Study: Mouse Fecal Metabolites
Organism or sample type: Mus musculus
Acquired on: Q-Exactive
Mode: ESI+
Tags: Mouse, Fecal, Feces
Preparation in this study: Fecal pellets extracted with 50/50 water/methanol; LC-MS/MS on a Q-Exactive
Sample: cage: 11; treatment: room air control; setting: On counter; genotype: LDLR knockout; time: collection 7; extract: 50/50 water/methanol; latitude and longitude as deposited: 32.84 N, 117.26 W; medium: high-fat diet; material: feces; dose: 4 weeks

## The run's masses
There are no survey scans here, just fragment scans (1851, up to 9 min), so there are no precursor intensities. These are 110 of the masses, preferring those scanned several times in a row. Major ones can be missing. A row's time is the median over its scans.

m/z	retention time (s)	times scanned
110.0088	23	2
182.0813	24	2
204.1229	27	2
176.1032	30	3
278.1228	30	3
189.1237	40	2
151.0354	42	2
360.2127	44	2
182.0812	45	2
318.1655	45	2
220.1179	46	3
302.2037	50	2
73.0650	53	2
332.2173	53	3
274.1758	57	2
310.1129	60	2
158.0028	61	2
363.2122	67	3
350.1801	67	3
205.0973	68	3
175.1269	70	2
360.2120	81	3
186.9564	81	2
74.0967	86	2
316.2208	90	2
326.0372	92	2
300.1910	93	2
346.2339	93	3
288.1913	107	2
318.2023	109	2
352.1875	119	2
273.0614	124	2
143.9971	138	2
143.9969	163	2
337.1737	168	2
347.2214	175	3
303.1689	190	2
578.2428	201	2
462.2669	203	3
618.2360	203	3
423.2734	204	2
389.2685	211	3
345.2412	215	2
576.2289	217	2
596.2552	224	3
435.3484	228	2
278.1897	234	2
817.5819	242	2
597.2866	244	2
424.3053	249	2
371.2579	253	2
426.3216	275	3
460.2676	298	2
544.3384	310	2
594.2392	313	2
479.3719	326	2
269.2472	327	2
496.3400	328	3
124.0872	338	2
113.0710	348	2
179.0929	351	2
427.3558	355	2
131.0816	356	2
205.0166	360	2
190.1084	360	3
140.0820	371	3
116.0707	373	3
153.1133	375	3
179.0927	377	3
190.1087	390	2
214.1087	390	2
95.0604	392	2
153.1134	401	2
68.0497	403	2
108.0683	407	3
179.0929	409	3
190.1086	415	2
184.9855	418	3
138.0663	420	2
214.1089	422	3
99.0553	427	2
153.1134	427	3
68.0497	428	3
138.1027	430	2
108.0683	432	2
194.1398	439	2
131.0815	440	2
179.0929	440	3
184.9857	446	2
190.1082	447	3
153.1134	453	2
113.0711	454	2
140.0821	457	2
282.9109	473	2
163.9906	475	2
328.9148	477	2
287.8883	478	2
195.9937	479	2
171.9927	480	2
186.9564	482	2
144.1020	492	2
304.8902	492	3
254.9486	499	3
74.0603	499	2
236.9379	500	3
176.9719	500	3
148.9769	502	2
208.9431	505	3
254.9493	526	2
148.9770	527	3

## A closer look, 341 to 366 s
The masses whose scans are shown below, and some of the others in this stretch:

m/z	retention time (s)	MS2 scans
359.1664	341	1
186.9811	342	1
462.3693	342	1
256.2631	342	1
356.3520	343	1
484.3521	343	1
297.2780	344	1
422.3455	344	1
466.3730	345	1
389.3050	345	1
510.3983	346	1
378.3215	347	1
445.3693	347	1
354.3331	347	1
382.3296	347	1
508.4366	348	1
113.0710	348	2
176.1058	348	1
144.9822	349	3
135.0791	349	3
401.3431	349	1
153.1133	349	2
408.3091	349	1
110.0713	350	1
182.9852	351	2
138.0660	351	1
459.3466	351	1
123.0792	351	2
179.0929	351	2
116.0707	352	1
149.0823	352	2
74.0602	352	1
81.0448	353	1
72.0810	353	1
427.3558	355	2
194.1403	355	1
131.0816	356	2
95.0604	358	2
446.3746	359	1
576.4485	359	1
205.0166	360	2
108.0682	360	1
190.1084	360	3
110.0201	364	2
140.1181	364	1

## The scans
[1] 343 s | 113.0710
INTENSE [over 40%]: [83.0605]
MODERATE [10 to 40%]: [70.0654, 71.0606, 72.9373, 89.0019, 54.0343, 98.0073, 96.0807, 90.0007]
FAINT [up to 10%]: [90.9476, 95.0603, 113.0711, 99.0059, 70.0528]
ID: C5H9N2O+; most likely C5H8N2O as [M+H]+. No structure assigned. Confidence 0.77.
Annotated peaks: m/z 54.0343 C3H4N+ (C2H5NO lost); m/z 70.0654 C4H8N+ (HNCO lost); m/z 71.0606 C3H7N2+ (C2H2O lost); m/z 83.0605 C4H7N2+ (CH2O lost); m/z 95.0603 C5H7N2+ (H2O lost); m/z 113.0711 C5H9N2O+ (precursor)

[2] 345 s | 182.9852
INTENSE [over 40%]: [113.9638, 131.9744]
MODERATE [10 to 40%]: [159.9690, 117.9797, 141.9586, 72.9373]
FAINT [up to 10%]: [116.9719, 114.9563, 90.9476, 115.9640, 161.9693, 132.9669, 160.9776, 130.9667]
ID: Reads as inorganic or metal-containing ion. Confidence 0.80.

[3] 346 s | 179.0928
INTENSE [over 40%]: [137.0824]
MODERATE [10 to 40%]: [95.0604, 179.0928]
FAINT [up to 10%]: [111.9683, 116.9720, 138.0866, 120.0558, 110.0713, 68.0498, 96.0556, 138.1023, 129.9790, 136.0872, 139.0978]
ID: C8H11N4O+; most likely C8H10N4O as [M+H]+. No structure assigned. Confidence 0.84.
Annotated peaks: m/z 68.0498 C4H6N+; m/z 95.0604 C5H7N2+ (C3H4N2O lost); m/z 96.0556 C4H6N3+ (C4H5NO lost); m/z 110.0713 C5H8N3+ (C3H3NO lost); m/z 120.0558 C6H6N3+ (C2H5NO lost); m/z 137.0824 C6H9N4+ (C2H2O lost); m/z 179.0928 C8H11N4O+ (precursor)

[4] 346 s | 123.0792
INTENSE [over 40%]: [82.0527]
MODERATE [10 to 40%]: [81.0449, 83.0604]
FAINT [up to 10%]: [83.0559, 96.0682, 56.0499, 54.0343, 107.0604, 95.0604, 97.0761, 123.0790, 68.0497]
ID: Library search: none. Formula: undetermined. Small ions: 83.0604 C4H7N2+, 81.0449 C4H5N2+, 56.0499 C3H6N+, 54.0343 C3H4N+.

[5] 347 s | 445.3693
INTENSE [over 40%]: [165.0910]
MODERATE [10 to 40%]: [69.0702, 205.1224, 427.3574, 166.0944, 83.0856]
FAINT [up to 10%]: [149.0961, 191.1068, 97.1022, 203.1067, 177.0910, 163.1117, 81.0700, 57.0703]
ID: C29H49O3+; most likely C29H48O3 as [M+H]+. No structure assigned. Confidence 0.85. Class: Prenol lipids.
Possible structures for C29H48O3 [M+H]+ (probability): 17% Cc1c(C)c2c(c(C)c1O)CC(=O)C(C)(CCCC(C)CCCC(C)CCCC(C)C)O2; 6% Cc1c(C)c2c(c(C)c1O)CCC(C)(CCCC(C)CCCC(C)CCCC1(C)CO1)O2 (in silico); 77% something else
Annotated peaks: m/z 57.0703 C4H9+; m/z 69.0702 C5H9+; m/z 81.0700 C6H9+; m/z 83.0856 C6H11+; m/z 97.1022 C7H13+; m/z 149.0961 C10H13O+; m/z 163.1117 C11H15O+; m/z 165.0910 C10H13O2+; m/z 177.0910 C11H13O2+; m/z 191.1068 C12H15O2+; m/z 203.1067 C13H15O2+; m/z 205.1224 C13H17O2+; m/z 427.3574 C29H47O2+ (H2O lost)

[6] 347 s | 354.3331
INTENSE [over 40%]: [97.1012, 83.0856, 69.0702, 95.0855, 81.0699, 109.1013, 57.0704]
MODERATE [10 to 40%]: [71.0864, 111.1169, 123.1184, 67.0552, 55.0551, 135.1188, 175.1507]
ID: Ion formula probably C22H44NO2+. Confidence 0.79.
Annotated peaks: m/z 55.0551 C4H7+; m/z 57.0704 C4H9+; m/z 67.0552 C5H7+; m/z 69.0702 C5H9+; m/z 71.0864 C5H11+; m/z 81.0699 C6H9+; m/z 83.0856 C6H11+; m/z 95.0855 C7H11+; m/z 97.1012 C7H13+; m/z 109.1013 C8H13+; m/z 111.1169 C8H15+

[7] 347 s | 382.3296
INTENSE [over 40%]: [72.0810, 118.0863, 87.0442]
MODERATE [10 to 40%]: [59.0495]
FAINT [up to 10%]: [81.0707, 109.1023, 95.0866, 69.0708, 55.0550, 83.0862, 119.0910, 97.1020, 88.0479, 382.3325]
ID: A weak lead: FA 18:1 amide of valine, C23H43NO3, [M+H]+. Confidence 0.59.
Annotated peaks: m/z 55.0550 C4H7+; m/z 59.0495 C3H7O+; m/z 69.0708 C5H9+; m/z 72.0810 C4H10N+; m/z 81.0707 C6H9+; m/z 83.0862 C6H11+; m/z 87.0442 C4H7O2+; m/z 95.0866 C7H11+; m/z 109.1023 C8H13+; m/z 118.0863 C5H12NO2+; m/z 382.3325 C23H44NO3+ (precursor)

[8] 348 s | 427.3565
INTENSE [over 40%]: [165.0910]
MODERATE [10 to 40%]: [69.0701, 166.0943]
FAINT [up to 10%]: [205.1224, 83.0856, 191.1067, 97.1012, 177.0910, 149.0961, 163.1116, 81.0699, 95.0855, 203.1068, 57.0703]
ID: C29H47O2+; most likely C29H46O2 as [M+H]+. No structure assigned. Confidence 0.84. Class: Prenol lipids.
Possible structures for C29H46O2 [M+H]+ (probability): 49% CC(C)=CCCC(C)=CCCC(C)CCCC1(C)CCc2c(C)c(O)c(C)c(C)c2O1; 51% something else
Annotated peaks: m/z 57.0703 C4H9+; m/z 69.0701 C5H9+; m/z 81.0699 C6H9+; m/z 83.0856 C6H11+; m/z 95.0855 C7H11+; m/z 97.1012 C7H13+; m/z 149.0961 C10H13O+; m/z 163.1116 C11H15O+; m/z 165.0910 C10H13O2+; m/z 177.0910 C11H13O2+; m/z 191.1067 C12H15O2+; m/z 203.1068 C13H15O2+; m/z 205.1224 C13H17O2+

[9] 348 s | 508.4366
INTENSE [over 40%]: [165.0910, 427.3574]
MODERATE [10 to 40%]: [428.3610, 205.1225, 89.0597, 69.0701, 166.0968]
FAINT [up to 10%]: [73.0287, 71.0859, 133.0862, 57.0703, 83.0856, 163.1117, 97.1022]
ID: Ion formula probably C31H58NO4+. Confidence 0.58.
Annotated peaks: m/z 57.0703 C4H9+; m/z 69.0701 C5H9+; m/z 71.0859 C5H11+; m/z 73.0287 C3H5O2+; m/z 83.0856 C6H11+; m/z 97.1022 C7H13+; m/z 163.1117 C11H15O+; m/z 165.0910 C10H13O2+; m/z 205.1225 C13H17O2+; m/z 427.3574 C29H47O2+

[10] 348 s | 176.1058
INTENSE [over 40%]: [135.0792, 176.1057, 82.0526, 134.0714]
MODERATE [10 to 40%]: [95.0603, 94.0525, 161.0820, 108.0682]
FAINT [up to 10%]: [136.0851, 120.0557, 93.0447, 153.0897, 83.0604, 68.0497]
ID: Ion formula probably C11H14NO+. This spectrum alone may not be enough to confirm it.

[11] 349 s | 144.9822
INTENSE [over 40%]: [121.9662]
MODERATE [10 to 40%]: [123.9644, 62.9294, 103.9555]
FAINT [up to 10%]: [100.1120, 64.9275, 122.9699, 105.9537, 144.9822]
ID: Reads as inorganic or metal-containing ion. Confidence 0.80.

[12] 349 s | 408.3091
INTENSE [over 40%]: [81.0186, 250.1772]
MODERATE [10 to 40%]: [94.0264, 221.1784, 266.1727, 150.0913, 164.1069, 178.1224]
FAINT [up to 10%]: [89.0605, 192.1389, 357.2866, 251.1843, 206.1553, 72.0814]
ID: [M+NH4]+ of C24H38O4; a weak lead is 12-Ketolithocholic acid, CC(CCC(=O)O)C1CCC2C3CCC4CC(O)CCC4(C)C3CC(=O)C12C or something close to it. This scan alone may not settle the call. Confidence 0.67.
Possible structures for C24H38O4 [M+NH4]+ (probability): 30% 12-Ketolithocholic acid, CC(CCC(=O)O)C1CCC2C3CCC4CC(O)CCC4(C)C3CC(=O)C12C; 18% 7alpha-hydroxy-3-oxo-5beta-cholan-24-oate, CC(CCC(=O)O)C1CCC2C3C(O)CC4CC(=O)CCC4(C)C3CCC12C; 6% CC(CCC(=O)O)C1CCC2C3CC(=O)C4CC(O)CCC4(C)C3CCC12C; 4% 3beta-Hydroxy-11-oxo-5beta-cholan-24-oic Acid, CC(CCC(=O)O)C1CCC2C3CCC4CC(O)CCC4(C)C3C(=O)CC12C; 3% 7beta-Hydroxy-12-oxo-5beta-cholan-24-oic Acid, CC(CCC(=O)O)C1CCC2C3C(O)CC4CCCCC4(C)C3CC(=O)C12C; 39% something else
Annotated peaks: m/z 150.0913 C9H12NO+; m/z 164.1069 C10H14NO+; m/z 178.1224 C11H16NO+; m/z 192.1389 C12H18NO+; m/z 206.1553 C13H20NO+; m/z 221.1784 C14H23NO+•

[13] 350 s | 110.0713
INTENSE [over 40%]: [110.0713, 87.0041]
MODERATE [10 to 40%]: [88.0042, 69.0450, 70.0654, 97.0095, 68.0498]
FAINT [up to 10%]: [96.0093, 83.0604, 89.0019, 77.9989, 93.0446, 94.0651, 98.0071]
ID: The ion is C5H8N3+. This scan alone may not settle the call.

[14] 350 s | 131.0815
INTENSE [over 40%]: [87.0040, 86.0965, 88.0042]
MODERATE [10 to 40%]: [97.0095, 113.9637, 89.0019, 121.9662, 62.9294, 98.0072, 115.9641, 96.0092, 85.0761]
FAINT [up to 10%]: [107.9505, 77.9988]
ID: The ion is C5H11N2O2+. This scan alone may not settle the call. Much of the strong signal is not assigned to this ion.

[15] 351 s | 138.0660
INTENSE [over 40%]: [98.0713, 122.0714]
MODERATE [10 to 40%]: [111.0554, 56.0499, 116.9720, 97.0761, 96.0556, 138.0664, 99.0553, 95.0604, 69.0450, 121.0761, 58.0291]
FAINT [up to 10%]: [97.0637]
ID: Ion formula probably C6H8N3O+. Confidence 0.74.
Annotated peaks: m/z 56.0499 C3H6N+ (C3H2N2O lost); m/z 58.0291 C2H4NO+ (C4H4N2 lost); m/z 69.0450 C3H5N2+ (C3H3NO lost); m/z 95.0604 C5H7N2+ (HNCO lost); m/z 96.0556 C4H6N3+ (C2H2O lost); m/z 99.0553 C4H7N2O+ (C2HN lost); m/z 111.0554 C5H7N2O+ (HCN lost); m/z 138.0664 C6H8N3O+ (precursor)

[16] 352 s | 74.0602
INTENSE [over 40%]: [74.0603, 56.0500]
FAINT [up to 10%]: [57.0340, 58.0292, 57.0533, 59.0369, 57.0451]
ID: C3H8NO+; most likely C3H7NO as [M+H]+. No structure assigned. Confidence 0.90.
Possible structures for C3H7NO [M+H]+ (probability): 40% Aminoacetone, CC(=O)CN; 60% something else
Annotated peaks: m/z 56.0500 C3H6N+ (H2O lost); m/z 57.0340 C3H5O+ (NH3 lost); m/z 58.0292 C2H4NO+ (CH4 lost); m/z 74.0603 C3H8NO+ (precursor)

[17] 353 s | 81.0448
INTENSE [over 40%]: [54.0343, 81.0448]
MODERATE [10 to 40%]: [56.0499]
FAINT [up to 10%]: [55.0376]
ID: C4H5N2+; most likely C4H4N2 as [M+H]+. No structure assigned. Confidence 0.90.
Possible structures (probability): 16% Pyrimidine, c1cncnc1 as [M+H]+; 7% 1H-imidazol-5-ylmethanol, OCc1cnc[nH]1 as [M+H-H2O]+; 3% Pyrazine, c1cnccn1 as [M+H]+; 74% something else
Annotated peaks: m/z 54.0343 C3H4N+ (HCN lost); m/z 81.0448 C4H5N2+ (precursor)

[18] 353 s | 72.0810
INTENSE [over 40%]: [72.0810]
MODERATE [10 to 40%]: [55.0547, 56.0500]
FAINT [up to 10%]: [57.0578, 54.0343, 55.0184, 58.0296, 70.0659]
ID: C4H10N+; most likely C4H9N as [M+H]+. No structure assigned. Confidence 0.91.
Possible structures for C4H9N [M+H]+ (probability): 26% Pyrrolidine, C1CCNC1; 8% 3-Buten-1-amine, C=CCCN; 3% cyclopropyl(methanidyl)azanium, [CH2-][NH2+]C1CC1; 63% something else
Annotated peaks: m/z 55.0547 C4H7+ (NH3 lost); m/z 56.0500 C3H6N+ (CH4 lost); m/z 72.0810 C4H10N+ (precursor)

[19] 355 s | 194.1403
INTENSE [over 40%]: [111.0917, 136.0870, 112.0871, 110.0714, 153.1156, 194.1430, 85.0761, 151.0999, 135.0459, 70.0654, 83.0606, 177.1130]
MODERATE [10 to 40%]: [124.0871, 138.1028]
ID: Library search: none. Candidate ion formulas, none certain: C9H16N5+ 0.82. The first would be C9H15N5 as [M+H]+. Under C9H16N5+: peaks explained: 138.1028 C7H12N3+, 136.0870 C7H10N3+, 124.0871 C6H10N3+, 112.0871 C5H10N3+, 111.0917 C6H11N2+, 110.0714 C5H8N3+, 85.0761 C4H9N2+, 83.0606 C4H7N2+, 70.0654 C4H8N+. Neutral losses: NH3 to 177.1130.

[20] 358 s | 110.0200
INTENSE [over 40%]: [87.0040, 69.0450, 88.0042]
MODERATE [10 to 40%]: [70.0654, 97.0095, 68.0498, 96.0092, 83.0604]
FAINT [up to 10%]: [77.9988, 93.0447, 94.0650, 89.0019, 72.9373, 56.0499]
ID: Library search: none. Formula: undetermined.

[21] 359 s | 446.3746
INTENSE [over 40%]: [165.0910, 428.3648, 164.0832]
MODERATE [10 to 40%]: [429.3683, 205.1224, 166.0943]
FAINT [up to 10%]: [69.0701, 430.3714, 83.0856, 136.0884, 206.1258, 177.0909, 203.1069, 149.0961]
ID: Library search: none. Candidate ion formulas, none certain: C27H48N3O2+ 0.78. The first would be C27H47N3O2 as [M+H]+. Under C27H48N3O2+: fragment formulas: 428.3648 C27H46N3O+, 205.1224 C13H17O2+, 165.0910 C10H13O2+, 69.0701 C5H9+. Neutral losses: H2O to 428.3648.

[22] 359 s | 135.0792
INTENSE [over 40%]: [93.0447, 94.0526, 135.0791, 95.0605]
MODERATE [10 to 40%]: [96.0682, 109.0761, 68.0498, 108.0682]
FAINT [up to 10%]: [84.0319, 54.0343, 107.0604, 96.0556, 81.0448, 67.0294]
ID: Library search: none. Formula: undetermined. Neutral losses: HCN to 108.0682. Small ions: 107.0604 C6H7N2+, 95.0605 C5H7N2+, 93.0447 C5H5N2+, 68.0498 C4H6N+.

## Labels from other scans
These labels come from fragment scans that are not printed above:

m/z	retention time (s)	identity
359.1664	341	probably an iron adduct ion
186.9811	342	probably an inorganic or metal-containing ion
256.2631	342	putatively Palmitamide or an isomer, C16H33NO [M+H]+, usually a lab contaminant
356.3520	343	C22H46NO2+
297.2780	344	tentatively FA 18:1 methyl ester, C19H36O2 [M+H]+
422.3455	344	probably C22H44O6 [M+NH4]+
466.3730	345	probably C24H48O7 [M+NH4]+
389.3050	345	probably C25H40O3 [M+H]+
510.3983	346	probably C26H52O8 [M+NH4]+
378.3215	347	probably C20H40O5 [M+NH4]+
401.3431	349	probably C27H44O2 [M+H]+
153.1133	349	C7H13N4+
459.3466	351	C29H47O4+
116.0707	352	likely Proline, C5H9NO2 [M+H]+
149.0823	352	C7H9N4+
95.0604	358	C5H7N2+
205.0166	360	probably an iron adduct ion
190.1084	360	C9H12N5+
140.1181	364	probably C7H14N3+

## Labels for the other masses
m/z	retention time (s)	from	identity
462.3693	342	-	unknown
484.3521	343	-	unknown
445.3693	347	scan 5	probably C29H48O3 [M+H]+
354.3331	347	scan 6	tentatively C22H44NO2+
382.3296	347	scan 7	tentatively FA 18:1 amide of valine, C23H43NO3 [M+H]+
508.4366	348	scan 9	tentatively C31H58NO4+
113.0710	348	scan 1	probably C5H8N2O [M+H]+
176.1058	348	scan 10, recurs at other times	tentatively C11H14NO+ (perhaps background, or a peak's tail)
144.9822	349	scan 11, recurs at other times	probably an inorganic or metal-containing ion (perhaps background, or a peak's tail)
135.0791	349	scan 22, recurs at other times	unknown (perhaps background, or a peak's tail)
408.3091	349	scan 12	tentatively 12-Ketolithocholic acid or an isomer, C24H38O4 [M+NH4]+
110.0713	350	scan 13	probably C5H8N3+
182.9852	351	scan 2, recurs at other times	probably an inorganic or metal-containing ion (perhaps background, or a peak's tail)
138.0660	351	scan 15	tentatively C6H8N3O+
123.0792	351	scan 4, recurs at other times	unknown (perhaps background, or a peak's tail)
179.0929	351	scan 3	probably C8H10N4O [M+H]+
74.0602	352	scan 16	probably C3H7NO [M+H]+
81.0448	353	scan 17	probably C4H4N2 [M+H]+
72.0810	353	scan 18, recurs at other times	probably C4H9N [M+H]+ (perhaps background, or a peak's tail)
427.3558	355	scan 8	probably C29H46O2 [M+H]+
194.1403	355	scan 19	unknown
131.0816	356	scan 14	probably C5H11N2O2+ (the spectrum may be mixed)
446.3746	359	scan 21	unknown
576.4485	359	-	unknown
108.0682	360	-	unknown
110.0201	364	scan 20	unknown